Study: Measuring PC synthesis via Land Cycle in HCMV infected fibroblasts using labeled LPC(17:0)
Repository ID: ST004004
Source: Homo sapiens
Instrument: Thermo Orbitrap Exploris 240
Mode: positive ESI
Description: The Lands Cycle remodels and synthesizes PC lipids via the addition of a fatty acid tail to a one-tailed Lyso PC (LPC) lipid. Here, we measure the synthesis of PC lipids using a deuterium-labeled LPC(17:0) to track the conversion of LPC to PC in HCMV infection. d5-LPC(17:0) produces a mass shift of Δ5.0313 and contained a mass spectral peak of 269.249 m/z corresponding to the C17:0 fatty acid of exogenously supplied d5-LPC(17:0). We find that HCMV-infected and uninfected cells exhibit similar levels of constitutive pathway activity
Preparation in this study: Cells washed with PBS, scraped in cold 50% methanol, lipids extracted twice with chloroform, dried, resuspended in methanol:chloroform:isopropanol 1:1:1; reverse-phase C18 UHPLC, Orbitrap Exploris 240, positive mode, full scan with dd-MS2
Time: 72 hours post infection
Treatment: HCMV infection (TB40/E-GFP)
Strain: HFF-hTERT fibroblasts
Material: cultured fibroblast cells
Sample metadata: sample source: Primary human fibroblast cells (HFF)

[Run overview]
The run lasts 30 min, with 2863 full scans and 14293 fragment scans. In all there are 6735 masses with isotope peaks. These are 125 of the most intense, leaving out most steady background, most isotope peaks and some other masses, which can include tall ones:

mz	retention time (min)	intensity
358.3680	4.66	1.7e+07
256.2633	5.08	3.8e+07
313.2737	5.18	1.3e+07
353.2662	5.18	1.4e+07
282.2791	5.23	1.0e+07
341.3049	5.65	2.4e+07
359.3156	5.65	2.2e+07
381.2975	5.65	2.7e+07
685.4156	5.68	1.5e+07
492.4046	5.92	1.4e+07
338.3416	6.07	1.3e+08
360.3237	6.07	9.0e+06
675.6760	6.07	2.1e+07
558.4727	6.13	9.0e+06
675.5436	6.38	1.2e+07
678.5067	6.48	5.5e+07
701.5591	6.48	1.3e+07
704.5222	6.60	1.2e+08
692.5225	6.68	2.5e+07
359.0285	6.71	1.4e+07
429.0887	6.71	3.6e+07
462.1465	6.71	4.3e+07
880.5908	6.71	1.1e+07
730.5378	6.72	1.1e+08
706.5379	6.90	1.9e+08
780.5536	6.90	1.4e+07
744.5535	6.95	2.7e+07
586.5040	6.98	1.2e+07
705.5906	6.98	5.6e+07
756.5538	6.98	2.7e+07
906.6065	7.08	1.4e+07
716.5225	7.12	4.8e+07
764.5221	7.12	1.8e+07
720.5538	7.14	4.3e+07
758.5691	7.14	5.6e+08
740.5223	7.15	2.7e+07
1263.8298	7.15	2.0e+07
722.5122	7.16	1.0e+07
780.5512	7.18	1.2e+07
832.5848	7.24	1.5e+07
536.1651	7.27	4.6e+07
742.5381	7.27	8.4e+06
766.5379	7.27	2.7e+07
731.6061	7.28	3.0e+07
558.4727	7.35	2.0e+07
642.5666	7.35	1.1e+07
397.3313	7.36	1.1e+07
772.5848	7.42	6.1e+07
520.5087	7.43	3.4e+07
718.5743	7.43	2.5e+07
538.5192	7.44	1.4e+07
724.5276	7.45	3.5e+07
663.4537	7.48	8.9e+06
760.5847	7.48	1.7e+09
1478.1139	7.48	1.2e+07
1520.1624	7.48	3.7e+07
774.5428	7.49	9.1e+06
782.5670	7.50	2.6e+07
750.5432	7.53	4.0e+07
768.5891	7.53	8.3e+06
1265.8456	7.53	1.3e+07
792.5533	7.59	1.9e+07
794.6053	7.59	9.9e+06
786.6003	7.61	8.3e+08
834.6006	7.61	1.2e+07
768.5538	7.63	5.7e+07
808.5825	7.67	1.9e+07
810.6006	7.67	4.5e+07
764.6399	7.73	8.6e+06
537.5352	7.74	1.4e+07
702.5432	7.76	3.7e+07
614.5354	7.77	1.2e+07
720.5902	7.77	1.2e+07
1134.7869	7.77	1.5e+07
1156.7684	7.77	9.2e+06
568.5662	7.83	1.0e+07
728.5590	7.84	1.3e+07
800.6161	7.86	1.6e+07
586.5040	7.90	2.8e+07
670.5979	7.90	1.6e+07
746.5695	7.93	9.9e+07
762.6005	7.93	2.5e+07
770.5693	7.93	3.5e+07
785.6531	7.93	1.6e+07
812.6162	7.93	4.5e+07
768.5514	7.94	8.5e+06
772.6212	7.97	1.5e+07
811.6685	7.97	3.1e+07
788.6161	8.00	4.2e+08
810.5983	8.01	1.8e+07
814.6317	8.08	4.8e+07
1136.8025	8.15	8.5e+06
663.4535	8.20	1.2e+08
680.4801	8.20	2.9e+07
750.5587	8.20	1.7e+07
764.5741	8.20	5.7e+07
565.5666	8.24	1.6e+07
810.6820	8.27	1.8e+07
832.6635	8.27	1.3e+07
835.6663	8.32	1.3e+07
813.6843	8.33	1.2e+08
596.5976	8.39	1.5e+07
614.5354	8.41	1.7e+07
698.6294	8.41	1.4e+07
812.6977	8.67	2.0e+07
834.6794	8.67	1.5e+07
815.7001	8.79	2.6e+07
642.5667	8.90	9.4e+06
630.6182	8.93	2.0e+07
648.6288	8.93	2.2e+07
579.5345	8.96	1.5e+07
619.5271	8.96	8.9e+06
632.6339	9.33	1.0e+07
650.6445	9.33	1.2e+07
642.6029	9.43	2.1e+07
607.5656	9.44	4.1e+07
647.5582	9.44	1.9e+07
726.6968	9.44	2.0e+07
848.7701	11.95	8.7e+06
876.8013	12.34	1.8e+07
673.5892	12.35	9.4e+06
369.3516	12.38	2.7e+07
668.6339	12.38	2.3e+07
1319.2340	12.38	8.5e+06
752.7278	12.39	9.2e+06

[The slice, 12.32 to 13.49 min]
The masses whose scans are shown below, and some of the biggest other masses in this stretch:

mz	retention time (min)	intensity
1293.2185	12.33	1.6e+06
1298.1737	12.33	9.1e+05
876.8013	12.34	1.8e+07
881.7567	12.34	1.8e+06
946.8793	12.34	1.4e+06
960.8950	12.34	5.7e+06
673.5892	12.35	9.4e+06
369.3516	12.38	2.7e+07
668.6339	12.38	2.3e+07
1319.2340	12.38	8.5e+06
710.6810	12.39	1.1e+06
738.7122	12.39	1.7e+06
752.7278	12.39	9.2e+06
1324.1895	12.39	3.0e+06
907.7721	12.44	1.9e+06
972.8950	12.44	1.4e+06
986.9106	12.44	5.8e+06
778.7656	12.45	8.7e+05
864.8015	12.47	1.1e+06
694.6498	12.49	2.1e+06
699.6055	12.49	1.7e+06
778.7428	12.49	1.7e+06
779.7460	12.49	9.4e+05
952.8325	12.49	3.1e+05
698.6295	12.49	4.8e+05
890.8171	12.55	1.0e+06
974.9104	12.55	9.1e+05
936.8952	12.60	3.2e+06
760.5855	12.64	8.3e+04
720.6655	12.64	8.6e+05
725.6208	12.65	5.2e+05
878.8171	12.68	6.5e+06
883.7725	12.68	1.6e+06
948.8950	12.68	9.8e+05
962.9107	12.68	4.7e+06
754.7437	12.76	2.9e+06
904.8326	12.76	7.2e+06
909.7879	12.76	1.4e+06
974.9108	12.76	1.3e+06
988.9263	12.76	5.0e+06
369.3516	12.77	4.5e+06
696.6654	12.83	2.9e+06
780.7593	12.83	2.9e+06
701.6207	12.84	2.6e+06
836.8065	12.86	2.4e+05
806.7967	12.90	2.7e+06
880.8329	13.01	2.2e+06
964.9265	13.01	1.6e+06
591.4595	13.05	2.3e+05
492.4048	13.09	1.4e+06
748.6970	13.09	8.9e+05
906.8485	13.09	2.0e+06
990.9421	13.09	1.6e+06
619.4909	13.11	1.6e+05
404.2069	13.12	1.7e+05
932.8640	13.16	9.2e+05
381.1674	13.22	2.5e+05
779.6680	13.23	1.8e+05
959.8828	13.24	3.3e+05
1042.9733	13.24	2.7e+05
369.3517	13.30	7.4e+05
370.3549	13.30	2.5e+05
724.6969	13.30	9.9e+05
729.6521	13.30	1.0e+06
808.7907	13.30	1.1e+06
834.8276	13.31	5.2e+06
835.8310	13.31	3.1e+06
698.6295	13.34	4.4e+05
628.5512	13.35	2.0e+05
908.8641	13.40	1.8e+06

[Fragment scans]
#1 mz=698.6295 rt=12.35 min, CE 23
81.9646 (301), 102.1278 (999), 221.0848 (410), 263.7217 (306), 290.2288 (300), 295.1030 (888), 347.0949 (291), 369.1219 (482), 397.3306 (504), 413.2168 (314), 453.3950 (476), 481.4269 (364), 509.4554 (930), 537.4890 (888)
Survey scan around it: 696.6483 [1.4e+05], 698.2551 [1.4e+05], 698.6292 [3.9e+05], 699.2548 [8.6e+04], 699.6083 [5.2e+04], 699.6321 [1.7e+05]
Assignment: Composition C42H84NO6+; not identified further. Estimated probability 0.99.
Peak assignments:
537.4890 C34H65O4+ (C8H19NO2 lost)
509.4554 C32H61O4+ (C10H23NO2 lost)
453.3950 C28H53O4+
397.3306 C24H45O4+

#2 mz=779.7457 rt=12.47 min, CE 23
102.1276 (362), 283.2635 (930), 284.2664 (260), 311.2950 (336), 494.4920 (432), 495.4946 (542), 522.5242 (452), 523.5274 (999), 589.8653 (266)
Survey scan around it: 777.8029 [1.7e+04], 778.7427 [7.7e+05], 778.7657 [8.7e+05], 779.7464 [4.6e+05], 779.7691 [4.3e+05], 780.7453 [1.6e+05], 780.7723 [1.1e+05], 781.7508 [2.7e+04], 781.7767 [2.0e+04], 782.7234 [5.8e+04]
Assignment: Best ion formula, uncertain: C53H96NO2+. The selected precursor is its M+1 isotope peak. Estimated probability 0.73.

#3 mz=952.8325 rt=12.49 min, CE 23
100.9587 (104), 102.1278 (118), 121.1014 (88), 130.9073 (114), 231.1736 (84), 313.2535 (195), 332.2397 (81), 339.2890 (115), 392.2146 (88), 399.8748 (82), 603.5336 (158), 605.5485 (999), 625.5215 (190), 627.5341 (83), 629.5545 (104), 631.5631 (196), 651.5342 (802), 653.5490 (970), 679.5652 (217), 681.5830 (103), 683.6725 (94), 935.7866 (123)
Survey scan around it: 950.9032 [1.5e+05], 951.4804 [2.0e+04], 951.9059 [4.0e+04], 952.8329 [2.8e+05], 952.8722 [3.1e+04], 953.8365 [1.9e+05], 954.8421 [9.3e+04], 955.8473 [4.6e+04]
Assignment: Composition C61H110NO6+; not identified further. Estimated probability 0.99. Likely class: Glycerolipids.
Peak assignments:
681.5830 C45H77O4+
679.5652 C45H75O4+
653.5490 C43H73O4+
651.5342 C43H71O4+
627.5341 C41H71O4+
605.5485 C39H73O4+
603.5336 C39H71O4+
339.2890 C21H39O3+
231.1736 C16H23O+
121.1014 C9H13+

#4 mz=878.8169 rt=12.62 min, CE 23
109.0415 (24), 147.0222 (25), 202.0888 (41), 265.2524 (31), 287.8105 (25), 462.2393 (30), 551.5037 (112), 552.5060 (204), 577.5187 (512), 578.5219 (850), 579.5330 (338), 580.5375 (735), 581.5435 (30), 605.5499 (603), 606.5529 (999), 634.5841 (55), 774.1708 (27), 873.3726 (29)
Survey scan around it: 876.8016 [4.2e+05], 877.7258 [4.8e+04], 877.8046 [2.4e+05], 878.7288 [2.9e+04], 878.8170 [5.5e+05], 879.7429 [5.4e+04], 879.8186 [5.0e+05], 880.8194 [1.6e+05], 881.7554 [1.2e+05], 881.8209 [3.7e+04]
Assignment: Level 3: TG 52:1 | C55H104O6 | [M+NH4]+.
Peak assignments:
605.5499 C39H73O4+
579.5330 C37H71O4+
577.5187 C37H69O4+
551.5037 C35H67O4+

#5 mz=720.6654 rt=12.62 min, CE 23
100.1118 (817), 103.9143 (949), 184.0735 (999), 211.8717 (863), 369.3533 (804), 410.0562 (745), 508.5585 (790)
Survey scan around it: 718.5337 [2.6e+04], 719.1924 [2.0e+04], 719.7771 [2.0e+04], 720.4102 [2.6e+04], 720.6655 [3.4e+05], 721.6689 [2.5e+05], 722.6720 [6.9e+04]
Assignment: Precursor ion composition C49H86NO2+; no structure assigned.
Peak assignments:
100.1118 C6H14N+

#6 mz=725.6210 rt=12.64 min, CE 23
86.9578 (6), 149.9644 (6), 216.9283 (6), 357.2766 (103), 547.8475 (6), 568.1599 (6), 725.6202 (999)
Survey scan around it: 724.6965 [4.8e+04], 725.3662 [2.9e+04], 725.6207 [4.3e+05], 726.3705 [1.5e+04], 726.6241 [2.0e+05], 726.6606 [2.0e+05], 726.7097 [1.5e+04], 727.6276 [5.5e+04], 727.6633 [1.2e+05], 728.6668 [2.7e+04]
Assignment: Tentatively the lipid CE 22:3 (C49H82O2, [M+Na]+). A better scan would help confirm this. Estimated probability 0.71.
Peak assignments:
725.6202 precursor
357.2766 C22H38NaO2+

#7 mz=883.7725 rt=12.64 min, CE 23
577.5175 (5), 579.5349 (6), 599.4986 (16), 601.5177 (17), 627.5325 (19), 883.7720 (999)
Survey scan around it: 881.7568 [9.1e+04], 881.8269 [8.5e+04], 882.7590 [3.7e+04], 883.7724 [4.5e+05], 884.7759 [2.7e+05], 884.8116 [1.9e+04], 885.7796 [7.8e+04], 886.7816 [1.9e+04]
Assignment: Elutes with scan 4, and together they fit one molecule, C55H104O6, as [M+NH4]+ there and [M+Na]+ here. So this ion is probably C55H104NaO6+.
Peak assignments:
883.7720 precursor
627.5325 C39H72NaO4+
579.5349 C37H71O4+

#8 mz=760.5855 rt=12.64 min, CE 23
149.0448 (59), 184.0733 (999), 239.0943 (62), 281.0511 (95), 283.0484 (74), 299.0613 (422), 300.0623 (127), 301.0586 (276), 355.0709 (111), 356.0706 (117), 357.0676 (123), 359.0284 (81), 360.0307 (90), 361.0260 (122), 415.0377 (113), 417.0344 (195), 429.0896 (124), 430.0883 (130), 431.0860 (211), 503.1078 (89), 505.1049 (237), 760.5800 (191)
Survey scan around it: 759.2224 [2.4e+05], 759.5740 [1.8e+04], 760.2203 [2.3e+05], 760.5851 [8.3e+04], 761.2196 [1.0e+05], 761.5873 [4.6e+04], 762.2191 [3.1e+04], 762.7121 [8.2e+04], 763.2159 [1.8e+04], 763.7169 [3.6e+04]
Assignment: C42H83NO8P+; most likely C42H82NO8P as [M+H]+. No structure assigned. The spectrum may be mixed.

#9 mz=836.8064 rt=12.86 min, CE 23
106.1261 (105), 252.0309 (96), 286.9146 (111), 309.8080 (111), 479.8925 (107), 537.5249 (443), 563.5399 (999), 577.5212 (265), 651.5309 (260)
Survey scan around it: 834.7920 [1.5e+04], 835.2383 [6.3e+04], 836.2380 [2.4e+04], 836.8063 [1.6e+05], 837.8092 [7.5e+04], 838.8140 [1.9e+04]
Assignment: C53H106NO5+; most likely C53H102O5 as [M+NH4]+. No structure assigned. Estimated probability 0.94. Likely class: Glycerolipids.
Peak assignments:
563.5399 C37H71O3+
537.5249 C35H69O3+

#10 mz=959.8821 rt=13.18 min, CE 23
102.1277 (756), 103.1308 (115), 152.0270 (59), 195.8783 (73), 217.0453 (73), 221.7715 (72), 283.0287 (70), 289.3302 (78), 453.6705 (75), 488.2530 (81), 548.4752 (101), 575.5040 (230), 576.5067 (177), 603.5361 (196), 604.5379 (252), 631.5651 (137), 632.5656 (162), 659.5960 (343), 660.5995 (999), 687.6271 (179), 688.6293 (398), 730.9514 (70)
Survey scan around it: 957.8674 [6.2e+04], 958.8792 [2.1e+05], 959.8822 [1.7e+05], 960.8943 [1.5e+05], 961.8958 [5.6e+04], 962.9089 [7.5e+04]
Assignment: Best ion formula, uncertain: C61H116NO6+. The selected precursor is its M+1 isotope peak.

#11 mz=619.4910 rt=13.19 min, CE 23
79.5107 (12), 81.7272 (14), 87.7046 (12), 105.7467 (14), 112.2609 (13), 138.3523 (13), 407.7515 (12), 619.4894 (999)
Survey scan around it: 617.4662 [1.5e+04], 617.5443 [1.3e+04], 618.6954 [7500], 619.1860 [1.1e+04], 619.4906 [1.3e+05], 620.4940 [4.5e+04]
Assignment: Best ion formula, uncertain: C36H68NaO6+. Another ion of the same compound would help confirm this.

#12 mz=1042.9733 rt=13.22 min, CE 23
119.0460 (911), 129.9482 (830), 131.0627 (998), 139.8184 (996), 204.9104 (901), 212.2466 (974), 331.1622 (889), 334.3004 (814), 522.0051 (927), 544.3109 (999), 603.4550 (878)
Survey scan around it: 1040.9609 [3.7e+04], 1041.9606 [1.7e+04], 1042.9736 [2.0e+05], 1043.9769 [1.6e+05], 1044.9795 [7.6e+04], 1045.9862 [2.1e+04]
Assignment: Best ion formula, uncertain: C67H128NO6+. A better scan would help confirm this. Some main peaks are unassigned, so the spectrum may be mixed.

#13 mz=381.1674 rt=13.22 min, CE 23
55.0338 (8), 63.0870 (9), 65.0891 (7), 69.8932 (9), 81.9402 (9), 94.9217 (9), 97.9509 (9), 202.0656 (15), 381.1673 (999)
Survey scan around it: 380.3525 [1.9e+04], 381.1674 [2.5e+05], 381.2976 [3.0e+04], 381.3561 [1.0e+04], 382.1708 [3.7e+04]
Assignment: Best ion formula, uncertain: C21H26NaO5+. Another ion of the same compound would help confirm this.

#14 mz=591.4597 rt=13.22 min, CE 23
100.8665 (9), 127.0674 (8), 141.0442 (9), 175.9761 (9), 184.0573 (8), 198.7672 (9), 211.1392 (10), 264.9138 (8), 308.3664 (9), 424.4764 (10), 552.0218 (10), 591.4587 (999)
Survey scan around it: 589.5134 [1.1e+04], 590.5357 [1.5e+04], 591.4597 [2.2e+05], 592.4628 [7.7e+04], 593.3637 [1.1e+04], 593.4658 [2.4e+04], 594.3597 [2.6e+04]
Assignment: Best ion formula, uncertain: C34H64NaO6+. A better scan would help confirm this.

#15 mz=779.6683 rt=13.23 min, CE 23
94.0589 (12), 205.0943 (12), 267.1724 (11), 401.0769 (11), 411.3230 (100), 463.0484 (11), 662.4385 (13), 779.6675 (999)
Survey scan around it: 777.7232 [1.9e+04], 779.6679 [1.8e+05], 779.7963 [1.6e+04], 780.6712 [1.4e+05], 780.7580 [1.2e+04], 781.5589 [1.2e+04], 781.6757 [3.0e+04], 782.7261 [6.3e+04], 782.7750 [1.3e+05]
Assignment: Probably CE 26:4, C53H88O2, as [M+Na]+. Another ion of the same compound would help confirm this. Estimated probability 0.75.
Peak assignments:
779.6675 precursor
411.3230 C26H44NaO2+
267.1724 C17H24NaO+

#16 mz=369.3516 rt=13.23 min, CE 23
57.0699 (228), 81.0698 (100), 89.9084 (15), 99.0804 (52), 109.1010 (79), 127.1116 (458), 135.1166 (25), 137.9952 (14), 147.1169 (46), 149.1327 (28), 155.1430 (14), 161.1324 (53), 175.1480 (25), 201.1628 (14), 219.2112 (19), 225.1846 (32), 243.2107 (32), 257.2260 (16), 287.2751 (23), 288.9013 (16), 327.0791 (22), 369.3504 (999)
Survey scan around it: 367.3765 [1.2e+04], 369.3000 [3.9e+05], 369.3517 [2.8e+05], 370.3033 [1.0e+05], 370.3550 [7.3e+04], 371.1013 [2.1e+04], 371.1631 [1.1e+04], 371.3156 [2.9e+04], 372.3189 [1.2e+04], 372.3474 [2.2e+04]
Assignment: Composition C27H45+; not identified further. A better scan would help confirm this. The spectrum may be mixed.

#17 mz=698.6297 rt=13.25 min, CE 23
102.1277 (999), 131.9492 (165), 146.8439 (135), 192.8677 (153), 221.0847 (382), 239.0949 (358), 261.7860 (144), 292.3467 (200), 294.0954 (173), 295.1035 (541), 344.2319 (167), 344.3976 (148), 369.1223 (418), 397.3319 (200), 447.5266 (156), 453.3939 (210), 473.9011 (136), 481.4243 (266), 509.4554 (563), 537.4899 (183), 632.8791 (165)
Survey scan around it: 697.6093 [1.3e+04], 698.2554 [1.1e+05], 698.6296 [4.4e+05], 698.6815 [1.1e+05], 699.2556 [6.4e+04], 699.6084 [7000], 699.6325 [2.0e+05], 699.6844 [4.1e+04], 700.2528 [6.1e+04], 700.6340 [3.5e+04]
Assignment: Composition C42H84NO6+; not identified further.

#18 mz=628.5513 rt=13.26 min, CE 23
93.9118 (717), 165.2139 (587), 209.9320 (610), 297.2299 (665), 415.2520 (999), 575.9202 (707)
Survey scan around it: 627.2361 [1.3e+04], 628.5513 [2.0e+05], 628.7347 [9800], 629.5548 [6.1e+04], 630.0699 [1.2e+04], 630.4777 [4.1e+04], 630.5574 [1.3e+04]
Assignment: Best ion formula, uncertain: C37H74NO6+. A better scan would help confirm this. Some main peaks are unassigned, so the spectrum may be mixed.

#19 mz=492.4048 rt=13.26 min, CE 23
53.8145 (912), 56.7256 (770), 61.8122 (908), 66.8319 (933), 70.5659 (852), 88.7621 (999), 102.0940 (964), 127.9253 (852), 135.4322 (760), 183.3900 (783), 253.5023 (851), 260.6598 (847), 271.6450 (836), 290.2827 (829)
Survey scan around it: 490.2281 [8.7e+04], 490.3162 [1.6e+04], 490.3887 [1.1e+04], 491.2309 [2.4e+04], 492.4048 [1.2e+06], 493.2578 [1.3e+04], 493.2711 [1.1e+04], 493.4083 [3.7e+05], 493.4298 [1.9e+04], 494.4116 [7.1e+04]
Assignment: Best ion formula, uncertain: C30H54NO4+. A better scan would help confirm this. Some main peaks are unassigned, so the spectrum may be mixed.

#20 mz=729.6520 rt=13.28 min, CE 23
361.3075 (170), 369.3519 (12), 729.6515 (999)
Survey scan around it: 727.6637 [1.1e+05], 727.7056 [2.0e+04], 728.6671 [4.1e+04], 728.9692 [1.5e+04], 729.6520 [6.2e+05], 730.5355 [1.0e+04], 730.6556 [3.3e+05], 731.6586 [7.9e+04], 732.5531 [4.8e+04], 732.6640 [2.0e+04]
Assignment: Probably CE 22:1, C49H86O2, as [M+Na]+. Estimated probability 0.71.
Peak assignments:
729.6515 precursor
369.3519 C27H45+
361.3075 C22H42NaO2+

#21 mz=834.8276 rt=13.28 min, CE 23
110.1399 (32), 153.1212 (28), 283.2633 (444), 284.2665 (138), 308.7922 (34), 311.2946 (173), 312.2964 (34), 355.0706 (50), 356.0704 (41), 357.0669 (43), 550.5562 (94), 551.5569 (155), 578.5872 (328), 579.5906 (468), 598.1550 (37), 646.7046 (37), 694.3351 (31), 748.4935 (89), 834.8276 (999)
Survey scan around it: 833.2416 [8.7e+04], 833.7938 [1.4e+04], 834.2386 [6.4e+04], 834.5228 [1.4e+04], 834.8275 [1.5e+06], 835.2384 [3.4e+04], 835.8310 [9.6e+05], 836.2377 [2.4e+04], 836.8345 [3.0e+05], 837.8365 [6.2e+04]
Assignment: Best ion formula, uncertain: C54H108NO4+. A better scan would help confirm this. Estimated probability 0.90.
Candidates for C54H107NO4 [M+H]+, with the chance of each:
CCCCCCCCC(CCCCCC)C(=O)OCCCCCCCCCC(CCCCCCCCCOC(=O)C(CCCCCC)CCCCCCCC)CN(C)C 0.22
CCCCCCCCCCCCCCCCCC(=O)NC(COC(=O)CCCCCCCCCCCCCCCCC)C(O)CCCCCCCCCCCCCCC 0.08
CCCCCC(CCCCC)CCCCCCCCCCCC(CCCCCCCCCC(=O)OCCC(CCCCC)CCCCC)OC(=O)CCCN(C)C(C)C 0.03
other 0.67
Peak assignments:
834.8276 precursor
578.5872 C38H76NO2+
550.5562 C36H72NO2+
311.2946 C20H39O2+
283.2633 C18H35O2+

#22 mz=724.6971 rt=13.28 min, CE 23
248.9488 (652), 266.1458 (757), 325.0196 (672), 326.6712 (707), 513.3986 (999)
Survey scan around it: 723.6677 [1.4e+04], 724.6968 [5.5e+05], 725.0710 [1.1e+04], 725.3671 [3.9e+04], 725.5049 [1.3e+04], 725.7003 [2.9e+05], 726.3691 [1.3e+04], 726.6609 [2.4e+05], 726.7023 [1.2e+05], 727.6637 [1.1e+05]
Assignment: Elutes with scan 20, and the two masses fit one molecule, C49H86O2, as [M+Na]+ there and [M+NH4]+ here. That would make the ion C49H90NO2+.

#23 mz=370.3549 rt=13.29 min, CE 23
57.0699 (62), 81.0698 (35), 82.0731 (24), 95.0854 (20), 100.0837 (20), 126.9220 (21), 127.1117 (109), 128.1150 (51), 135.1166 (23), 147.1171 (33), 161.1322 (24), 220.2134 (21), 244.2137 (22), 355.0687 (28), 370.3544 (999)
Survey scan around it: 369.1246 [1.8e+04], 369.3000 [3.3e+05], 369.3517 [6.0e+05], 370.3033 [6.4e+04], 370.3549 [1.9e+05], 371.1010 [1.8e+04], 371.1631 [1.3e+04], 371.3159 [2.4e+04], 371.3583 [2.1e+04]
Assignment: Composition C27H45+; not identified further. The selected precursor is its M+1 isotope peak.

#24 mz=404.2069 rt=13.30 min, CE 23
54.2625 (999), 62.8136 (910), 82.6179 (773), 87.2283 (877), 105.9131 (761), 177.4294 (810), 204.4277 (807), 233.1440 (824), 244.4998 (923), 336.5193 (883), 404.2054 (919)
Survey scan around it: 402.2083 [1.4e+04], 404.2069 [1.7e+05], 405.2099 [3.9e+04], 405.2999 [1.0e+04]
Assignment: Best ion formula, uncertain: C22H30NO6+. A better scan would help confirm this. Some main peaks are unassigned, so the spectrum may be mixed.

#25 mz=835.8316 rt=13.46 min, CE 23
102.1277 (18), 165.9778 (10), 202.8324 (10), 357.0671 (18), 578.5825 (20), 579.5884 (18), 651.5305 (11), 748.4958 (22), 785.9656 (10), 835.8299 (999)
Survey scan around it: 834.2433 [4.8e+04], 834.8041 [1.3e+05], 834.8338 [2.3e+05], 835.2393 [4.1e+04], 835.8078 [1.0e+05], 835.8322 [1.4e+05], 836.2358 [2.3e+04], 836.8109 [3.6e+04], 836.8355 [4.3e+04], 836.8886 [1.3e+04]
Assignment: Best ion formula, uncertain: C54H108NO4+. The selected precursor is its M+1 isotope peak. The spectrum may be mixed.

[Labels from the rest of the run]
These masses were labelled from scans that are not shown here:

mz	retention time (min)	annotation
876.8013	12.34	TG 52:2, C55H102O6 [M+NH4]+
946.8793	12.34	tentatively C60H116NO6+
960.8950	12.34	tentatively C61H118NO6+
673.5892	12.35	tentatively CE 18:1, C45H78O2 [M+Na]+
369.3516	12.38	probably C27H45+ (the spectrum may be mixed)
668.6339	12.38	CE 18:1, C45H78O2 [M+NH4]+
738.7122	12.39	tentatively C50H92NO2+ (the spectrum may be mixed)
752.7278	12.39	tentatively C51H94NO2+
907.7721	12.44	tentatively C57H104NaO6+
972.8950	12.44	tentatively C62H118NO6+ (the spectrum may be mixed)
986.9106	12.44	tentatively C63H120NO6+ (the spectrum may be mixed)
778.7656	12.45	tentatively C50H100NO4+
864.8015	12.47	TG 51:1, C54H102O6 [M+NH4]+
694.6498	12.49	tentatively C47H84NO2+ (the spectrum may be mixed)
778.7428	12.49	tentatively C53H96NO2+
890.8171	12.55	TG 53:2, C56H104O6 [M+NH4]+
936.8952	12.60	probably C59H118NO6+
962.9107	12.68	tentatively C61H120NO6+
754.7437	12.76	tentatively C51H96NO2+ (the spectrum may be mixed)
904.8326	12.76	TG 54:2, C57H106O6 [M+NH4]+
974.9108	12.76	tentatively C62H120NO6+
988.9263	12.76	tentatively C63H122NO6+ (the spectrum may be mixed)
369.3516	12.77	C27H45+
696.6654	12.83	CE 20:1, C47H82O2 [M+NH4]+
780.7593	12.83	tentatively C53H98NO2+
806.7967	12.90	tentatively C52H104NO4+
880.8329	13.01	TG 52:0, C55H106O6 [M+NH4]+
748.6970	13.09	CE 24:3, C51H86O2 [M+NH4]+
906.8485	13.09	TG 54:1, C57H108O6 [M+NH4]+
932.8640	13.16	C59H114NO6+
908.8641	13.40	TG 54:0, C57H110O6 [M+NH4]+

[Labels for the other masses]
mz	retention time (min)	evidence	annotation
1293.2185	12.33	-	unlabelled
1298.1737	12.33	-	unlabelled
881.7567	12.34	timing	probably [M+Na]+ of the molecule that gives 876.8013 (TG 52:2)
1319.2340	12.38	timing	probably [2M+NH4]+ of the molecule that gives 668.6339 (CE 18:1)
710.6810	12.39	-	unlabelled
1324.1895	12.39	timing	probably [2M+Na]+ of the molecule that gives 668.6339 (CE 18:1)
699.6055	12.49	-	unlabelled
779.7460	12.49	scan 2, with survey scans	probably an isotope peak of 778.7428
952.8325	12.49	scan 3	C61H110NO6+
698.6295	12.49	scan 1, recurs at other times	C42H84NO6+ (perhaps background, or a peak's tail)
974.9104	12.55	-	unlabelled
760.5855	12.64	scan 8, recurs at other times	probably C42H82NO8P [M+H]+ (the spectrum may be mixed) (perhaps background, or a peak's tail)
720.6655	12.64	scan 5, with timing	probably [M+NH4]+ of the molecule that gives 725.6208 (tentatively CE 22:3)
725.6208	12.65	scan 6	tentatively CE 22:3, C49H82O2 [M+Na]+
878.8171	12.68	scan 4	TG 52:1, C55H104O6 [M+NH4]+
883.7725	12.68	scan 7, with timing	probably [M+Na]+ of the molecule that gives 878.8171 (TG 52:1)
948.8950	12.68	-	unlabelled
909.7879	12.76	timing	probably [M+Na]+ of the molecule that gives 904.8326 (TG 54:2)
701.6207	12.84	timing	probably [M+Na]+ of the molecule that gives 696.6654 (CE 20:1)
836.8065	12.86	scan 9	probably C53H102O5 [M+NH4]+
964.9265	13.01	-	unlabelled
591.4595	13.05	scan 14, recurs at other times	tentatively C34H64NaO6+ (perhaps background, or a peak's tail)
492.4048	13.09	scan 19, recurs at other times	tentatively C30H54NO4+ (the spectrum may be mixed) (perhaps background, or a peak's tail)
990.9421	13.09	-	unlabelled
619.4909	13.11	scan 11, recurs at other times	tentatively C36H68NaO6+ (perhaps background, or a peak's tail)
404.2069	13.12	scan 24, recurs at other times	tentatively C22H30NO6+ (the spectrum may be mixed) (perhaps background, or a peak's tail)
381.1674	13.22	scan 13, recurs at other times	tentatively C21H26NaO5+ (perhaps background, or a peak's tail)
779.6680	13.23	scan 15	likely CE 26:4, C53H88O2 [M+Na]+
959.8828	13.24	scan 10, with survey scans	probably an isotope peak of 958.8794
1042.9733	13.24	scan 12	tentatively C67H128NO6+ (the spectrum may be mixed)
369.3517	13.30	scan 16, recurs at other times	probably C27H45+ (the spectrum may be mixed) (perhaps background, or a peak's tail)
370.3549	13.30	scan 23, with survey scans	probably an isotope peak of 369.3517
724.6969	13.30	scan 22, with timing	probably [M+NH4]+ of the molecule that gives 729.6521 (likely CE 22:1)
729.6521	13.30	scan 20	likely CE 22:1, C49H86O2 [M+Na]+
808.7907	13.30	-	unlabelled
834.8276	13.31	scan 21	tentatively C54H108NO4+
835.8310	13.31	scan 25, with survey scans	probably an isotope peak of 834.8276
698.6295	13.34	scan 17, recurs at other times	probably C42H84NO6+ (perhaps background, or a peak's tail)
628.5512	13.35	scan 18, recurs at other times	tentatively C37H74NO6+ (the spectrum may be mixed) (perhaps background, or a peak's tail)

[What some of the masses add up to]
- At 12.34 min, 2 masses probably come from one molecule, TG 52:2 (C55H102O6): 876.8013 [M+NH4]+ and 881.7567 [M+Na]+.
- At 12.38 min, 3 masses probably come from one molecule, CE 18:1 (C45H78O2): 668.6339 [M+NH4]+, 1324.1895 [2M+Na]+ and 1319.2340 [2M+NH4]+.
- At 12.65 min, 2 masses probably come from one molecule, tentatively CE 22:3 (C49H82O2): 725.6208 [M+Na]+ and 720.6655 [M+NH4]+.
- At 12.68 min, 2 masses probably come from one molecule, TG 52:1 (C55H104O6): 878.8171 [M+NH4]+ and 883.7725 [M+Na]+.
- At 12.76 min, 2 masses probably come from one molecule, TG 54:2 (C57H106O6): 904.8326 [M+NH4]+ and 909.7879 [M+Na]+.
- At 12.83 min, 2 masses probably come from one molecule, CE 20:1 (C47H82O2): 696.6654 [M+NH4]+ and 701.6207 [M+Na]+.
- At 13.30 min, 2 masses probably come from one molecule, likely CE 22:1 (C49H86O2): 729.6521 [M+Na]+ and 724.6969 [M+NH4]+.